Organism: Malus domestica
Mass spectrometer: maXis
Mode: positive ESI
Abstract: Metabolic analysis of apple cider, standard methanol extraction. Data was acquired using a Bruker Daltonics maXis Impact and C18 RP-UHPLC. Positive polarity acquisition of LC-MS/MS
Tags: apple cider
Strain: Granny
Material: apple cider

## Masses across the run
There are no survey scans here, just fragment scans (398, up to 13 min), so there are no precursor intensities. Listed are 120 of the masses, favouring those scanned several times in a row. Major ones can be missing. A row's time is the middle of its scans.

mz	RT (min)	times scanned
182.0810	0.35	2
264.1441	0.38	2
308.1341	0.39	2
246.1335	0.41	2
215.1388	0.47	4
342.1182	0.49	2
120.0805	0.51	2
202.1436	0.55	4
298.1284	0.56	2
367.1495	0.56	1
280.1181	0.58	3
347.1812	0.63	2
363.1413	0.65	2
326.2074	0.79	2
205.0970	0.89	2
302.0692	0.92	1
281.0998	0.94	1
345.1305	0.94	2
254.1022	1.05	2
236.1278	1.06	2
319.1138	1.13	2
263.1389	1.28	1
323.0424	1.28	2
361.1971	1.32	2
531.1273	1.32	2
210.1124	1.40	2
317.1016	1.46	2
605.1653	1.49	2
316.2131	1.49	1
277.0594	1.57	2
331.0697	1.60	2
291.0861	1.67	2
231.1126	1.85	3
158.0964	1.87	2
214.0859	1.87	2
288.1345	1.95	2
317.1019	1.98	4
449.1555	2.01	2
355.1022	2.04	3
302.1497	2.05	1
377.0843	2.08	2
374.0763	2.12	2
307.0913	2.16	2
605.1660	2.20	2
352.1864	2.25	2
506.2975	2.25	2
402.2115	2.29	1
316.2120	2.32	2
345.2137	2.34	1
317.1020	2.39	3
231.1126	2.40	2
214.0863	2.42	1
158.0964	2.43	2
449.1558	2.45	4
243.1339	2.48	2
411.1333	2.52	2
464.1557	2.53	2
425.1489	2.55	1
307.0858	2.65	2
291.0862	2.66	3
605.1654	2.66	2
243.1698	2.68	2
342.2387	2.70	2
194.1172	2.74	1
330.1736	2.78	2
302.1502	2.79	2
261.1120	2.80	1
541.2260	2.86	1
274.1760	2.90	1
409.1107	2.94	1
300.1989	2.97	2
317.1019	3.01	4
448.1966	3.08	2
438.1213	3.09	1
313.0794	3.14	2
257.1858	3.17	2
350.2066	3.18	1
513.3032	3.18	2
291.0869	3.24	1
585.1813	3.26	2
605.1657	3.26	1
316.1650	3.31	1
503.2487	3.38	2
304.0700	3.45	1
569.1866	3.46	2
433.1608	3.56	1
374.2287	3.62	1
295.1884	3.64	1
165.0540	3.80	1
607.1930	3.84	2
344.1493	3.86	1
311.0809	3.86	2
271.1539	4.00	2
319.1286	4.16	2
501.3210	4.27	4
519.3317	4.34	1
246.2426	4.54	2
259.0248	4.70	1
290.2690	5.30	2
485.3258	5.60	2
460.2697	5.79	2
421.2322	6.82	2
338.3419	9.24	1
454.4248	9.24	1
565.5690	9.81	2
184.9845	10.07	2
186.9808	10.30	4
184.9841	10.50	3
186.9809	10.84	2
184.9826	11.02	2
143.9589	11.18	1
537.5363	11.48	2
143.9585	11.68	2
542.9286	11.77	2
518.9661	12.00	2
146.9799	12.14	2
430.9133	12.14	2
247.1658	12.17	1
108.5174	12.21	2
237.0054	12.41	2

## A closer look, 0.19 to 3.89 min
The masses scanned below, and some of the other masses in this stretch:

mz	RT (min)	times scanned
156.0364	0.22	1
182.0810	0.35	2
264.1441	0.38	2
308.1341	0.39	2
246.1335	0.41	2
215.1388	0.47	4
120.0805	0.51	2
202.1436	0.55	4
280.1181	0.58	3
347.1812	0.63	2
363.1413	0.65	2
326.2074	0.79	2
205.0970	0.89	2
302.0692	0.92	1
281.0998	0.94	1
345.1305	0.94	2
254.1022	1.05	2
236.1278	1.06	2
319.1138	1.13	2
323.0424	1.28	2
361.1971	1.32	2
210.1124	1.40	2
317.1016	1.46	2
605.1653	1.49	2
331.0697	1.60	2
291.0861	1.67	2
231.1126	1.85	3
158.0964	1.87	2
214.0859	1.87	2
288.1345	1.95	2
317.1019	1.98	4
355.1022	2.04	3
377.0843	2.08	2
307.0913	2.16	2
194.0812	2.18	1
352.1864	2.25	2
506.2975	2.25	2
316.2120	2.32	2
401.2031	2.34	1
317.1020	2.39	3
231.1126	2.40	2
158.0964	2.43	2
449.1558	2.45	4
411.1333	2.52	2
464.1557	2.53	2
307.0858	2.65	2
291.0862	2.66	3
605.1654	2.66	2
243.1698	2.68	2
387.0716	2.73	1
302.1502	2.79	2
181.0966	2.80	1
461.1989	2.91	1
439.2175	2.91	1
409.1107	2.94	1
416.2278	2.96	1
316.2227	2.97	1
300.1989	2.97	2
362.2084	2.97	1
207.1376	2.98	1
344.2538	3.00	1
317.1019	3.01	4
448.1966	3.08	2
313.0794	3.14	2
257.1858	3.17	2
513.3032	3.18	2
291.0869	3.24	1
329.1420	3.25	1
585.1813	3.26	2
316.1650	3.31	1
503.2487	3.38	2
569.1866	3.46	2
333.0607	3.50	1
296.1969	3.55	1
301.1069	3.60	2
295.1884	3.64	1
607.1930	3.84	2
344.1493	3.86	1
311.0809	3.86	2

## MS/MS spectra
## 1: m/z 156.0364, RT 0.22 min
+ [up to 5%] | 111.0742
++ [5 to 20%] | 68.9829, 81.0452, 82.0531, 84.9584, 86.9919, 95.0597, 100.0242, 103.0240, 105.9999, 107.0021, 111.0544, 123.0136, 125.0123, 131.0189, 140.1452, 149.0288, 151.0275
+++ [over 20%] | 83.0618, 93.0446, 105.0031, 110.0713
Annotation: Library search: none. No confident formula. By mass alone: 95.0597 C5H7N2+, 93.0446 C5H5N2+.

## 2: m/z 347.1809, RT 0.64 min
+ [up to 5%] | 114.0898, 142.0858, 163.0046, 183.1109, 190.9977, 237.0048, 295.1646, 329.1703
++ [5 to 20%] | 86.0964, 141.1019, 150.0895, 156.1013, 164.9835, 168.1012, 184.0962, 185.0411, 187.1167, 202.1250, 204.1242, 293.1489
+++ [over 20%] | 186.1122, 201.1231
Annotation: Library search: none. Formula candidates: C15H27N2O7+, score 0.83. Top candidate: [M+H]+ of C15H26N2O7. If C15H27N2O7+: assigned ions: 201.1231 C9H17N2O3+, 186.1122 C9H16NO3+, 185.0411 C3H9N2O7+. Neutral losses: C6H10O4 to 201.1231.

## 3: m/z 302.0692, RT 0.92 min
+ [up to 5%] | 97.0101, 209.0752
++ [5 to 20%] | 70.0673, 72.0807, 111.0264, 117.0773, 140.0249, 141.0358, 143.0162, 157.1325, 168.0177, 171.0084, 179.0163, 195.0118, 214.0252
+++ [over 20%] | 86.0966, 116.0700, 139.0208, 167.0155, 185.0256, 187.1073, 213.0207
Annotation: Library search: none. Formula candidates: C12H16NO6S+, score 0.44. By mass alone: 116.0700 C5H10NO2+, 86.0966 C5H12N+, 72.0807 C4H10N+. Possible markers: 86.0966 (leucine or isoleucine immonium).

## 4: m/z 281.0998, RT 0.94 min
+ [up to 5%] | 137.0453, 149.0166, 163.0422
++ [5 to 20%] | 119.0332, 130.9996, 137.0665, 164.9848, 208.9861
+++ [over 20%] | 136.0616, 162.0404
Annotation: Fragment formulas: 162.0404 C6H4N5O+, 137.0453 C5H5N4O+, 136.0616 C5H6N5+, 119.0332 C4H7O4+. Tentatively 3-hydroxy-2-(7H-purin-6-ylcarbamoylamino)butanoic acid, CC(O)C(NC(=O)Nc1ncnc2nc[nH]c12)C(=O)O (C10H12N6O4, [M+H]+). Estimated probability 0.63.
Structure candidates for C10H12N6O4 [M+H]+, most likely first:
- 63% 3-hydroxy-2-(7H-purin-6-ylcarbamoylamino)butanoic acid, CC(O)C(NC(=O)Nc1ncnc2nc[nH]c12)C(=O)O
- 37% something else

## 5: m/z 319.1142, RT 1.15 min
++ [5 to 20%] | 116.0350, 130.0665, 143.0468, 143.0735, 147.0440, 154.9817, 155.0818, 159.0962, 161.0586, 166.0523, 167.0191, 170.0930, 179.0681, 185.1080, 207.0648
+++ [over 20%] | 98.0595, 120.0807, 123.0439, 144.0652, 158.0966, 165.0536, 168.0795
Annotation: Likely formula C12H18N2O8 ([M+H]+, ion C12H19N2O8+). A better scan would help confirm this. Estimated probability 0.74.

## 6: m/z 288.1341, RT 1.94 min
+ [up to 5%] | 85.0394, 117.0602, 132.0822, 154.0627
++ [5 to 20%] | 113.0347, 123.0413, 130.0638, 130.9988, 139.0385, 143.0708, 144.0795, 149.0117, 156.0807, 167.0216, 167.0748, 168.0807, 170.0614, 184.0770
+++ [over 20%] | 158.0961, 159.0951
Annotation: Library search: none. Formula candidates: C15H18N3O3+, score 0.38. By mass alone: 158.0961 C11H12N+, 156.0807 C11H10N+, 139.0385 C7H7O3+, 113.0347 C4H5N2O2+.

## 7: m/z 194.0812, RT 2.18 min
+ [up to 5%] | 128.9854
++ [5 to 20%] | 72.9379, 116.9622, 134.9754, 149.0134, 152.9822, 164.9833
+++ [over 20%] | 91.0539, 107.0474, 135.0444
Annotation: Ion formula probably C10H12NO3+. The call may need more than this one scan. Estimated probability 0.83.

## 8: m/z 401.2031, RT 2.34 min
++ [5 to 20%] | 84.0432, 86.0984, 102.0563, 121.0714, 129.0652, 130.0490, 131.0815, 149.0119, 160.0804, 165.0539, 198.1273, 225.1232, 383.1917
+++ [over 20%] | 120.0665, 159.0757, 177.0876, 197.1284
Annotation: Assigned ions: 225.1232 C11H17N2O3+, 198.1273 C14H16N+, 197.1284 C10H17N2O2+, 177.0876 C6H13N2O4+, 159.0757 C6H11N2O3+, 129.0652 C5H9N2O2+. Likely formula C17H28N4O7 ([M+H]+, ion C17H29N4O7+). Estimated probability 0.86.
Structure candidates for C17H28N4O7 [M+H]+, most likely first:
- 8% CCC(C)C(NC(=O)C1CCC(=O)N1)C(=O)NCC(=O)NC(C(=O)O)C(C)O (in silico)
- 4% CC(C)CC(NC(=O)C1CCC(=O)N1)C(=O)NCC(=O)NC(C(=O)O)C(C)O (in silico)
- 88% something else

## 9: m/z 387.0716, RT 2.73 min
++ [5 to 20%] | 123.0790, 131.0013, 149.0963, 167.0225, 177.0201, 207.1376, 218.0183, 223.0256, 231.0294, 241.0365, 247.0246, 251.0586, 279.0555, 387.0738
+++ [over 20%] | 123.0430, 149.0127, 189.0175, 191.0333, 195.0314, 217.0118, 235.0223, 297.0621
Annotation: Fragments: 235.0223 C11H7O6+, 231.0294 C12H7O5+, 191.0333 C10H7O4+, 123.0430 C7H7O2+. Likely formula C19H14O9 ([M+H]+, ion C19H15O9+). Estimated probability 0.89.
Structure candidates for C19H14O9 [M+H]+, most likely first:
- 43% O=C(O)c1cc(=O)oc2cc(O)c3c(c12)OC(c1ccc(O)c(O)c1)C(O)C3
- 4% O=C(O)c1cc(=O)oc2c3c(cc(O)c12)OC(c1ccc(O)c(O)c1)C(O)C3 (in silico)
- 53% something else

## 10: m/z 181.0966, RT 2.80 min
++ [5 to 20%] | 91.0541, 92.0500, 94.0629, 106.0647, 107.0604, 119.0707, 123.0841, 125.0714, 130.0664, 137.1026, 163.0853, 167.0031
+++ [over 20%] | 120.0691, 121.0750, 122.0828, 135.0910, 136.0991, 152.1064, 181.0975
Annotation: Ion formula probably C9H13N2O2+. The call may need more than this one scan. Estimated probability 0.69.

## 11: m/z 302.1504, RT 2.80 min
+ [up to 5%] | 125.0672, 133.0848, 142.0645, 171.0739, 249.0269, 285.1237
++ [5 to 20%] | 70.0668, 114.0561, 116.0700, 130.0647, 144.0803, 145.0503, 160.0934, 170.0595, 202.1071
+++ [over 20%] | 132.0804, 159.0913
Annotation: Fragments: 170.0595 C11H8NO+, 159.0913 C10H11N2+, 144.0803 C10H10N+, 132.0804 C9H10N+, 130.0647 C9H8N+, 116.0700 C5H10NO2+. Likely trp-pro, NC(Cc1c[nH]c2ccccc12)C(=O)N1CCCC1C(=O)O or a close isomer (C16H19N3O3, [M+H]+). Estimated probability 0.83.

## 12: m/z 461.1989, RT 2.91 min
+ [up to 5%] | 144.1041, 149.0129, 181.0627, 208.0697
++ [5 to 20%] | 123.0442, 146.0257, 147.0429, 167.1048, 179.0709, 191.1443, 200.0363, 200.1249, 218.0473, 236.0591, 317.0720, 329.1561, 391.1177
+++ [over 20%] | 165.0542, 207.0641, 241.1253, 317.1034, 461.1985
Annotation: The ion is C19H34NaO11+. This ion alone may not settle the call. Estimated probability 0.94.

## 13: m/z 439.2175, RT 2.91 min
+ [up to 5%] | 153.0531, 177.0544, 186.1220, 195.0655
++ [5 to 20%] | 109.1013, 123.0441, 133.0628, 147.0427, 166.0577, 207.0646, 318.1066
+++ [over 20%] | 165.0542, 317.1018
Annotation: The ion is C19H35O11+. A better scan would help confirm this. Estimated probability 0.94.

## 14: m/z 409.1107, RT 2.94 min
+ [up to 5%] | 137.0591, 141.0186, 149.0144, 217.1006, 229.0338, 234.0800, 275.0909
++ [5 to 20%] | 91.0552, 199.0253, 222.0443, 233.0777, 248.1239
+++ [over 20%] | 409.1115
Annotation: Assigned ions: 233.0777 C11H14NaO4+, 229.0338 C9H9O7+, 141.0186 C6H5O4+. Ion formula probably C17H22NaO10+. Estimated probability 0.80.
Structure candidates for C17H22O10 [M+Na]+, most likely first:
- 13% O=C(CCC(O)Cc1cccc(O)c1)OC1OC(C(=O)O)C(O)C(O)C1O
- 87% something else

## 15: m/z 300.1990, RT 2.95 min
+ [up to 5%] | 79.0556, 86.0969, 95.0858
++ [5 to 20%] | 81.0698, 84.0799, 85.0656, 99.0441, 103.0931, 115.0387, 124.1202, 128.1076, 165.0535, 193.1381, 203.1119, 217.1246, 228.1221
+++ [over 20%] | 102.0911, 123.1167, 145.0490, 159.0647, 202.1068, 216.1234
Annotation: Probably not a sample metabolite as such: magnesium adduct ion, MgC12H31NO4Na+. Estimated probability 0.56.

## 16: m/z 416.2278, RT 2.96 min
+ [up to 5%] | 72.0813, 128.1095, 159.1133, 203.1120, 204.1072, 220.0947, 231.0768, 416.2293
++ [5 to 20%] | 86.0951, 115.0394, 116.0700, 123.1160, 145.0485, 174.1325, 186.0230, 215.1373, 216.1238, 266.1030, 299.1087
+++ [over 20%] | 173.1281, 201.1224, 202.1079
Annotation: The ion is C20H34NO8+. A better scan would help confirm this. Some main peaks are unassigned, so the spectrum may be mixed.

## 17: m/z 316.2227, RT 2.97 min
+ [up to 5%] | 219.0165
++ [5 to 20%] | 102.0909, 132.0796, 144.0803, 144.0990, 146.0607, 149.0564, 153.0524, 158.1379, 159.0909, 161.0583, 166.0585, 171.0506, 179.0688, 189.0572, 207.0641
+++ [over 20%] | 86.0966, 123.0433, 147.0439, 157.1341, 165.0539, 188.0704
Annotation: Assigned product ions: 165.0539 C9H9O3+, 147.0439 C9H7O2+, 123.0433 C7H7O2+, 86.0966 C5H12N+. Likely formula C15H29N3O4 ([M+H]+, ion C15H30N3O4+). Estimated probability 0.88.

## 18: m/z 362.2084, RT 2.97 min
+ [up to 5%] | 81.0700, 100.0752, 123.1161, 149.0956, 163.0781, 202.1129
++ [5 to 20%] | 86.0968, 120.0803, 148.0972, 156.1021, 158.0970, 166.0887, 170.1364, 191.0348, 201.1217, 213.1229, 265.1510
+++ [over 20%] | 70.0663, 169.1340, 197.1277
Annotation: Assigned product ions: 197.1277 C10H17N2O2+, 169.1340 C9H17N2O+, 120.0803 C8H10N+. Tentatively Pro-Val-Phe, CC(C)C(NC(=O)C1CCCN1)C(=O)NC(Cc1ccccc1)C(=O)O or a related isomer (C19H27N3O4, [M+H]+). Estimated probability 0.52.

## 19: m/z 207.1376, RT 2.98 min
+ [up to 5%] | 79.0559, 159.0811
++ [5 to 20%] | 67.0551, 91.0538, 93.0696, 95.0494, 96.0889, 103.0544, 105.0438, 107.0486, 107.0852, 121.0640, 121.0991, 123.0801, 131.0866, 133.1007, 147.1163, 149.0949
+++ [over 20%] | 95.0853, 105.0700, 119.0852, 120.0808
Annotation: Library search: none. Formula candidates: C13H19O2+, score 0.90. If C13H19O2+: assigned product ions: 149.0949 C10H13O+, 123.0801 C8H11O+, 119.0852 C9H11+, 105.0700 C8H9+, 95.0853 C7H11+, 93.0696 C7H9+.

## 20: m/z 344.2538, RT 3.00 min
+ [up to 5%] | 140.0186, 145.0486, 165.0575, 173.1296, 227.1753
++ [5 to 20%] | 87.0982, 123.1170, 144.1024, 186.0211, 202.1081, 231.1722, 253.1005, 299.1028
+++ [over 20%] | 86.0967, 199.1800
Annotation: Fragment formulas: 199.1800 C11H23N2O+, 144.1024 C7H14NO2+, 86.0967 C5H12N+. Likely formula C17H33N3O4 ([M+H]+, ion C17H34N3O4+). Estimated probability 0.94.
Structure candidates for C17H33N3O4 [M+H]+, most likely first:
- 18% Ile-Ile-Val, CCC(C)C(N)C(=O)NC(C(=O)NC(C(=O)O)C(C)C)C(C)CC
- 7% Leu-Ile-Val, CCC(C)C(NC(=O)C(N)CC(C)C)C(=O)NC(C(=O)O)C(C)C
- 7% Ile-Leu-Val, CCC(C)C(N)C(=O)NC(CC(C)C)C(=O)NC(C(=O)O)C(C)C
- 5% Leu-Leu-Val, CC(C)CC(N)C(=O)NC(CC(C)C)C(=O)NC(C(=O)O)C(C)C
- 63% something else

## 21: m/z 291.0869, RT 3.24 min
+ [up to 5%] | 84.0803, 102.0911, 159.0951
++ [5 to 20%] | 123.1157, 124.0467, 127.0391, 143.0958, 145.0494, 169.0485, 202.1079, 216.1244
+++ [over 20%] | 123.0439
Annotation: Fragments: 145.0494 C6H9O4+, 123.0439 C7H7O2+. Likely formula C15H14O6 ([M+H]+, ion C15H15O6+). Estimated probability 0.99.
Structure candidates for C15H14O6 [M+H]+, most likely first:
- 11% 3-Hydroxyphloretin, O=C(CCc1ccc(O)c(O)c1)c1c(O)cc(O)cc1O
- 89% something else

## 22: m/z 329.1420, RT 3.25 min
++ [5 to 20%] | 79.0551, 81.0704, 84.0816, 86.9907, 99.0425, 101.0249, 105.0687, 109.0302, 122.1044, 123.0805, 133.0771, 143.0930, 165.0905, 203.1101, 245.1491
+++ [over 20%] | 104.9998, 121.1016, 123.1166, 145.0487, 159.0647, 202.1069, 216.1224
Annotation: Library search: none. No confident formula. By mass alone: 123.1166 C9H15+, 123.0805 C8H11O+.

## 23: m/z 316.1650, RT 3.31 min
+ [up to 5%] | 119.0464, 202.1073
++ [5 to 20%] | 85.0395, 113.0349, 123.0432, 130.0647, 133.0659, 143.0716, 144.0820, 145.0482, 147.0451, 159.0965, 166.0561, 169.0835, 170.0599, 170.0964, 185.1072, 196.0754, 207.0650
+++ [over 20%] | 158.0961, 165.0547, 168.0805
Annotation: Peaks explained: 165.0547 C9H9O3+, 158.0961 C11H12N+. Likely formula C17H21N3O3 ([M+H]+, ion C17H22N3O3+). Estimated probability 0.82.

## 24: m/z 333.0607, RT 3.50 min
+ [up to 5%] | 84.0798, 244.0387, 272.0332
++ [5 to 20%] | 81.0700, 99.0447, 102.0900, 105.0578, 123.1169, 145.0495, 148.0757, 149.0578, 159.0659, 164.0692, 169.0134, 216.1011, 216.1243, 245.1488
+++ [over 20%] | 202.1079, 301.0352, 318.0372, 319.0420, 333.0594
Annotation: Assigned product ions: 169.0134 C7H5O5+, 99.0447 C5H7O2+. Likely formula C16H12O8 ([M+H]+, ion C16H13O8+). Estimated probability 0.98. Likely class: Flavonoids.

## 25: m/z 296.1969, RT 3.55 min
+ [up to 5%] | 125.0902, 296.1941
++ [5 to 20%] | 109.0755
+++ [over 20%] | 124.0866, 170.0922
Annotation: Fragments: 170.0922 C7H12N3O2+, 124.0866 C6H10N3+, 109.0755 C6H9N2+. Likely formula C15H25N3O3 ([M+H]+, ion C15H26N3O3+). Estimated probability 0.99.
Structure candidates for C15H25N3O3 [M+H]+, most likely first:
- 11% CCCCCCCC(=O)NC(Cc1cncn1C)C(=O)O (in silico)
- 5% CCCCCCCC(=O)NC(Cc1cn(C)cn1)C(=O)O (in silico)
- 84% something else

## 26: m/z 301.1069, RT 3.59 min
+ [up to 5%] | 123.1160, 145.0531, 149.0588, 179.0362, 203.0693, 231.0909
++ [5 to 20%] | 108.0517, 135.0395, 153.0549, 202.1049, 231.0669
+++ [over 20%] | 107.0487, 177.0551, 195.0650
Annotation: Fragments: 195.0650 C10H11O4+, 107.0487 C7H7O+. Likely formula C17H16O5 ([M+H]+, ion C17H17O5+). Estimated probability 0.89.

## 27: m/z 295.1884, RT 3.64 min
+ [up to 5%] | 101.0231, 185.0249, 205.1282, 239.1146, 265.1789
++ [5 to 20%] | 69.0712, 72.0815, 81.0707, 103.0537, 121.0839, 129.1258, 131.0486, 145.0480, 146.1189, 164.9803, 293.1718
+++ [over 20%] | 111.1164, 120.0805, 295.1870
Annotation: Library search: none. No confident formula. By mass alone: 120.0805 C8H10N+, 111.1164 C8H15+, 103.0537 C8H7+. Possible markers: 120.0805 (phenylalanine immonium).

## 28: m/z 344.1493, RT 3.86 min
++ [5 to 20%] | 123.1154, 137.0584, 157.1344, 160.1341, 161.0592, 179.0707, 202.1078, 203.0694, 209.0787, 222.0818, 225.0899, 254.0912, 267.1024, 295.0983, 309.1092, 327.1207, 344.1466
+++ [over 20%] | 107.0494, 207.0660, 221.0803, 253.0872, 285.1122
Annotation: Assigned product ions: 285.1122 C17H17O4+, 225.0899 C15H13O2+, 221.0803 C12H13O4+, 179.0707 C10H11O3+, 161.0592 C10H9O2+, 107.0494 C7H7O+. Likely formula C19H21NO5 ([M+H]+, ion C19H22NO5+). Estimated probability 0.71.

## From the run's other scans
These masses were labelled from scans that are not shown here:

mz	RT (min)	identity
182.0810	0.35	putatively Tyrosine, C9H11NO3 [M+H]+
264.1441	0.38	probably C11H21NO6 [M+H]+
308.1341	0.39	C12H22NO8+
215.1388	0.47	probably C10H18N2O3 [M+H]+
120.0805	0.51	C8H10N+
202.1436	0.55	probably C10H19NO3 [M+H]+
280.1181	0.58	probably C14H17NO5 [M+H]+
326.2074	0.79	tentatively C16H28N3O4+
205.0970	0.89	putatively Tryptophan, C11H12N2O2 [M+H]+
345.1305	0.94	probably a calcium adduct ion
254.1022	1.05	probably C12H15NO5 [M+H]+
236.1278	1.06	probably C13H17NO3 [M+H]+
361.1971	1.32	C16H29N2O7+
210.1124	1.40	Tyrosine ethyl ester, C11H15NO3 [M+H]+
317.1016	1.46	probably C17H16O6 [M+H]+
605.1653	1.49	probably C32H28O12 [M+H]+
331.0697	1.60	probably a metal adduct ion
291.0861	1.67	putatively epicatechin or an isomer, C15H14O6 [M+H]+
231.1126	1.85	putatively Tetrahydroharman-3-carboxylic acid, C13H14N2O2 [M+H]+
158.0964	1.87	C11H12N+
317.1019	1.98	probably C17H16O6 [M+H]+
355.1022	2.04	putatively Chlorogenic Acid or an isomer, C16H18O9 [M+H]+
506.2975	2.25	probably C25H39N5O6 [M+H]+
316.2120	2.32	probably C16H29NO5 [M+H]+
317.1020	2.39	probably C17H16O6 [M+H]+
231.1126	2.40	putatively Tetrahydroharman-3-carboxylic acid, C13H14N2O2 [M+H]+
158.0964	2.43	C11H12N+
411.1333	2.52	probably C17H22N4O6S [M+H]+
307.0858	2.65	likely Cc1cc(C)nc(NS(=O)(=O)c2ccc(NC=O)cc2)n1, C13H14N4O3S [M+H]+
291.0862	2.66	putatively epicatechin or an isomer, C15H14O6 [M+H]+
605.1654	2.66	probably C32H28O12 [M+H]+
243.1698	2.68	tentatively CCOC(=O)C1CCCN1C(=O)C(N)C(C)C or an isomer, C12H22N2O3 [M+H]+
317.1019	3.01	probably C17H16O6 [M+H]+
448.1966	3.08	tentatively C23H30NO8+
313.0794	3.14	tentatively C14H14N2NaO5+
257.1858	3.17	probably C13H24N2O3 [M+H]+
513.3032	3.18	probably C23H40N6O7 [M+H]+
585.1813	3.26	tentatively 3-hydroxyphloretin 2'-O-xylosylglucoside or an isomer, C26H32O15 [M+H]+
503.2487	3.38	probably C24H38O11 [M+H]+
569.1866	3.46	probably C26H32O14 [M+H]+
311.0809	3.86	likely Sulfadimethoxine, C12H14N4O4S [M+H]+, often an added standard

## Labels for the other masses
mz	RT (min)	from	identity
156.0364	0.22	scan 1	unknown
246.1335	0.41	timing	probably [M+H-H2O]+ of the molecule that gives 264.1441 (C11H21NO6)
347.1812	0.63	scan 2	unknown
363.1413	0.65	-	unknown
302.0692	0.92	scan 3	unknown
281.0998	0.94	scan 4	tentatively 3-hydroxy-2-(7H-purin-6-ylcarbamoylamino)butanoic acid, C10H12N6O4 [M+H]+
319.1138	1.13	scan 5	probably C12H18N2O8 [M+H]+
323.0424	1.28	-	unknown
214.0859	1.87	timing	probably [M+H-NH3]+ of the molecule that gives 231.1126 (putatively Tetrahydroharman-3-carboxylic acid)
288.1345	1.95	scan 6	unknown
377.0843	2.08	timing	probably [M+Na]+ of the molecule that gives 355.1022 (putatively Chlorogenic Acid or an isomer)
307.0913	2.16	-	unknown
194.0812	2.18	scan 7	tentatively C10H12NO3+
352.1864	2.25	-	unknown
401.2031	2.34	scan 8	probably C17H28N4O7 [M+H]+
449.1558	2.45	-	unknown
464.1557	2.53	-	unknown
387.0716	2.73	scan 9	probably C19H14O9 [M+H]+
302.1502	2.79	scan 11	likely trp-pro or an isomer, C16H19N3O3 [M+H]+
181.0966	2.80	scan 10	tentatively C9H13N2O2+
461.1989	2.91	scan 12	probably C19H34NaO11+
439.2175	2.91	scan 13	probably C19H35O11+
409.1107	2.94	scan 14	tentatively C17H22NaO10+
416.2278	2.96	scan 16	probably C20H34NO8+ (the spectrum may be mixed)
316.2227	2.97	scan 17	probably C15H29N3O4 [M+H]+
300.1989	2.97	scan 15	probably a magnesium adduct ion
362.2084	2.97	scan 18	tentatively Pro-Val-Phe or an isomer, C19H27N3O4 [M+H]+
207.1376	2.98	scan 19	unknown
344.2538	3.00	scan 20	probably C17H33N3O4 [M+H]+
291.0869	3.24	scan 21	probably C15H14O6 [M+H]+
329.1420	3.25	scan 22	unknown
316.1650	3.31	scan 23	probably C17H21N3O3 [M+H]+
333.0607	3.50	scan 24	probably C16H12O8 [M+H]+
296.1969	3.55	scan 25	probably C15H25N3O3 [M+H]+
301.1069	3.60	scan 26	probably C17H16O5 [M+H]+
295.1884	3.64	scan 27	unknown
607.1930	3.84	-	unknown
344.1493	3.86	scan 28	probably C19H21NO5 [M+H]+

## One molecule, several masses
- At 0.38 min, 2 masses probably come from one molecule, C11H21NO6: 264.1441 [M+H]+ and 246.1335 [M+H-H2O]+.
- At 1.85 min, 2 masses probably come from one molecule, putatively Tetrahydroharman-3-carboxylic acid (C13H14N2O2): 231.1126 [M+H]+ and 214.0859 [M+H-NH3]+.
- At 2.04 min, 2 masses probably come from one molecule, putatively Chlorogenic Acid or an isomer (C16H18O9): 355.1022 [M+H]+ and 377.0843 [M+Na]+.